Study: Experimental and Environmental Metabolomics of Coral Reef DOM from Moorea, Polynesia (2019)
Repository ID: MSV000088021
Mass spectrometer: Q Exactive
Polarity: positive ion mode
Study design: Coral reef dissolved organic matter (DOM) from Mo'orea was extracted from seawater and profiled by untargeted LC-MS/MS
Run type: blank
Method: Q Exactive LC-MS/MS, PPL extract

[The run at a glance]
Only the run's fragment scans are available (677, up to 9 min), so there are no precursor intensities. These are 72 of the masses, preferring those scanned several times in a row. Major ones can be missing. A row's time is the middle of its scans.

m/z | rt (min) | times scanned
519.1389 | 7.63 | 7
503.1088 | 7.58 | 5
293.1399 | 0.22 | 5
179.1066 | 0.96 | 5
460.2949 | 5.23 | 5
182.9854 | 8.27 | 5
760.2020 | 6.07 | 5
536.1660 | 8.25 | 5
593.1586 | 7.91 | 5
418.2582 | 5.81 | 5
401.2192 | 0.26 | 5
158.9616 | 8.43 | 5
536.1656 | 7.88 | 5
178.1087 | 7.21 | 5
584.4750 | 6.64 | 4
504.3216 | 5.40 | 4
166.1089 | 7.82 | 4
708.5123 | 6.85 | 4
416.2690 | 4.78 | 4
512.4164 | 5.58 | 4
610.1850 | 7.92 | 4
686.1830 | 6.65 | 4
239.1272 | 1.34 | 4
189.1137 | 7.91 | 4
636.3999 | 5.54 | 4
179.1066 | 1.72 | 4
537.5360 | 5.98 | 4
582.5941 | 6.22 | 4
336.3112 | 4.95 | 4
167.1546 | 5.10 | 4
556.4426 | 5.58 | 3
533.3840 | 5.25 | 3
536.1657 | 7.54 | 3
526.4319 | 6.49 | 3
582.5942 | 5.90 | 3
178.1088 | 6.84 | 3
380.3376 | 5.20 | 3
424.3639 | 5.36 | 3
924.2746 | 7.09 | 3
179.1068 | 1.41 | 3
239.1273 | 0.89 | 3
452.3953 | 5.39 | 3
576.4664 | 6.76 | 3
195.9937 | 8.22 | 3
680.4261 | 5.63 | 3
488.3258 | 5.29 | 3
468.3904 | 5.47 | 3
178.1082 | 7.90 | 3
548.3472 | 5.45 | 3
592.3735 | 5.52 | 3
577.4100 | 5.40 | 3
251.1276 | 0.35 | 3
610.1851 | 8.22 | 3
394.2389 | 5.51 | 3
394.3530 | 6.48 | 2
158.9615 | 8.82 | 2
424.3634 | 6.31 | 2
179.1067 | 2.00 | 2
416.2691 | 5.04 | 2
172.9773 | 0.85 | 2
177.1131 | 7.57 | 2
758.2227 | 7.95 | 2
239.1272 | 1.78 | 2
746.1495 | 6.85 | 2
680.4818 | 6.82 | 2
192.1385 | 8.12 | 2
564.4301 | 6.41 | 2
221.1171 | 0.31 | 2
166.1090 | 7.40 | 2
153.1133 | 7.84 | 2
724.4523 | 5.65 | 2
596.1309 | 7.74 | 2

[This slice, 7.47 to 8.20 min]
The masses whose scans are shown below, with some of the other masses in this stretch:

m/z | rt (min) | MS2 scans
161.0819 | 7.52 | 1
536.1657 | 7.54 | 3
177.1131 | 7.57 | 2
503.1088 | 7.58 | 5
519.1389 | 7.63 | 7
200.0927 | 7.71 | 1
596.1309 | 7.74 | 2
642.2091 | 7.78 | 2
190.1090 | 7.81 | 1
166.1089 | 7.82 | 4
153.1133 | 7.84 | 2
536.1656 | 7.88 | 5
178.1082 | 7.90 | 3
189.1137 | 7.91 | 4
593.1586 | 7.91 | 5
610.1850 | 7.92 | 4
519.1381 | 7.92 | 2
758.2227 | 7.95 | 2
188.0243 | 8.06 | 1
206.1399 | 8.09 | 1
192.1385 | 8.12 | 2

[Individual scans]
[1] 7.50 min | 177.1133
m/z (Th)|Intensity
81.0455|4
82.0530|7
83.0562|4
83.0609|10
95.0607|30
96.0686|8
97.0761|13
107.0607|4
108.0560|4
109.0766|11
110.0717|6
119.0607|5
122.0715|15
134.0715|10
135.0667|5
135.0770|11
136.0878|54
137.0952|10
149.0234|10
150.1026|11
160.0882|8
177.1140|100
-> Composition C9H13N4+; not identified further. Confidence 0.93.
Assigned peaks:
- 177.1140 = C9H13N4+ (precursor)
- 160.0882 = C9H10N3+
- 150.1026 = C8H12N3+
- 136.0878 = C7H10N3+
- 135.0667 = C6H7N4+
- 134.0715 = C7H8N3+
- 122.0715 = C6H8N3+
- 119.0607 = C7H7N2+
- 110.0717 = C5H8N3+
- 109.0766 = C6H9N2+
- 108.0560 = C5H6N3+
- 107.0607 = C6H7N2+
- 97.0761 = C5H9N2+
- 95.0607 = C5H7N2+
- 83.0609 = C4H7N2+
- 81.0455 = C4H5N2+

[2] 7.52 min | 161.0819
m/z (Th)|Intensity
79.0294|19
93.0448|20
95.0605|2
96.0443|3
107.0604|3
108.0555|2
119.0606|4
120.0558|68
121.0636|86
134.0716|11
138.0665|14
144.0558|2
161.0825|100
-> Composition C8H9N4+; not identified further. Confidence 1.00.
Assigned peaks:
- 161.0825 = C8H9N4+ (precursor)
- 134.0716 = C7H8N3+
- 120.0558 = C6H6N3+
- 119.0606 = C7H7N2+
- 93.0448 = C5H5N2+
- 79.0294 = C4H3N2+

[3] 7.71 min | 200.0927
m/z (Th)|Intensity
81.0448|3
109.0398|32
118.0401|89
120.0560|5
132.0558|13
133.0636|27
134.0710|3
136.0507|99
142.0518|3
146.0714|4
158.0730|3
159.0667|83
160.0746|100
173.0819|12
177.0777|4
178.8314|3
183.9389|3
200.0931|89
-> Composition C10H10N5+; not identified further. Confidence 0.93.
Assigned peaks:
- 200.0931 = C10H10N5+ (precursor)
- 173.0819 = C9H9N4+
- 159.0667 = C8H7N4+
- 132.0558 = C7H6N3+
- 120.0560 = C6H6N3+
- 118.0401 = C6H4N3+

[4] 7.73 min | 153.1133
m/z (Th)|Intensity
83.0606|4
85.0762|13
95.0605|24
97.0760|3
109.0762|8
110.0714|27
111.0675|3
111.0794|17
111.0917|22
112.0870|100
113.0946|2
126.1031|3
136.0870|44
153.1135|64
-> Composition C7H13N4+; not identified further. Confidence 1.00.
Assigned peaks:
- 153.1135 = C7H13N4+ (precursor)
- 136.0870 = C7H10N3+
- 112.0870 = C5H10N3+
- 111.0917 = C6H11N2+
- 110.0714 = C5H8N3+
- 109.0762 = C6H9N2+
- 95.0605 = C5H7N2+
- 85.0762 = C4H9N2+

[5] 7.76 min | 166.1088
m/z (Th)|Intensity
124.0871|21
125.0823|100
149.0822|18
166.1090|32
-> Composition C7H12N5+; not identified further. Confidence 1.00.
Assigned peaks:
- 166.1090 = C7H12N5+ (precursor)
- 149.0822 = C7H9N4+
- 125.0823 = C5H9N4+
- 124.0871 = C6H10N3+

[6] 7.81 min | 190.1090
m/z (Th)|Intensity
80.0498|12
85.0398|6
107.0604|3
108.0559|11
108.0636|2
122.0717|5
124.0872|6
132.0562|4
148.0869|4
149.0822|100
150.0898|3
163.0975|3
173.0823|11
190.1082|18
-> Composition C9H12N5+; not identified further. Confidence 0.99.
Assigned peaks:
- 190.1082 = C9H12N5+ (precursor)
- 173.0823 = C9H9N4+
- 149.0822 = C7H9N4+
- 148.0869 = C8H10N3+
- 124.0872 = C6H10N3+
- 122.0717 = C6H8N3+
- 108.0559 = C5H6N3+
- 80.0498 = C5H6N+

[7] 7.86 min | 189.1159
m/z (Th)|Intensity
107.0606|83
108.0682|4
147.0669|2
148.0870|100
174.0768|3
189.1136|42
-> Composition C10H13N4+; not identified further. Confidence 0.91.
Assigned peaks:
- 189.1136 = C10H13N4+ (precursor)
- 148.0870 = C8H10N3+
- 107.0606 = C6H7N2+

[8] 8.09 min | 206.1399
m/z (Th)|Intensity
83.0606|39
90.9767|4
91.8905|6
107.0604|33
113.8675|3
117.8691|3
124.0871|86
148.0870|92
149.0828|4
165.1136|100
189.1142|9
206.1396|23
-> Composition C10H16N5+; not identified further. Confidence 1.00.
Assigned peaks:
- 206.1396 = C10H16N5+ (precursor)
- 189.1142 = C10H13N4+
- 165.1136 = C8H13N4+
- 148.0870 = C8H10N3+
- 124.0871 = C6H10N3+
- 107.0604 = C6H7N2+
- 83.0606 = C4H7N2+

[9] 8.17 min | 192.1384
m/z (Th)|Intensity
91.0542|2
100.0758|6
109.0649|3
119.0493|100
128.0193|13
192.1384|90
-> Composition C12H18NO+; not identified further. Confidence 1.00. Class: Benzene and substituted derivatives.
Assigned peaks:
- 192.1384 = C12H18NO+ (precursor)
- 119.0493 = C8H7O+
- 100.0758 = C5H10NO+

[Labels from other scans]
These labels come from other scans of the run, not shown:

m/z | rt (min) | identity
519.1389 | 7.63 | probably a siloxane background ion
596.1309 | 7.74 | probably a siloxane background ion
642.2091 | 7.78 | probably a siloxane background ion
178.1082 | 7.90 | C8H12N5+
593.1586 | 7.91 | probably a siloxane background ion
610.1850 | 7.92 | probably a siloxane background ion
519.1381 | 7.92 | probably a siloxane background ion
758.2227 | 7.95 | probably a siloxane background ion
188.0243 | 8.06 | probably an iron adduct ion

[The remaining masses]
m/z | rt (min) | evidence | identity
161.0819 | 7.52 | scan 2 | C8H9N4+
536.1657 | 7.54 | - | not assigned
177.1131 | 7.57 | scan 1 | C9H13N4+
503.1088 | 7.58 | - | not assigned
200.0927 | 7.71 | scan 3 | C10H10N5+
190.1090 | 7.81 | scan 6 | C9H12N5+
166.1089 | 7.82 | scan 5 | C7H12N5+
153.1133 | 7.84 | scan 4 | C7H13N4+
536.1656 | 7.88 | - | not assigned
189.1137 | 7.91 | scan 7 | C10H13N4+
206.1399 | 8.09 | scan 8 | C10H16N5+
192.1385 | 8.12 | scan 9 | C12H18NO+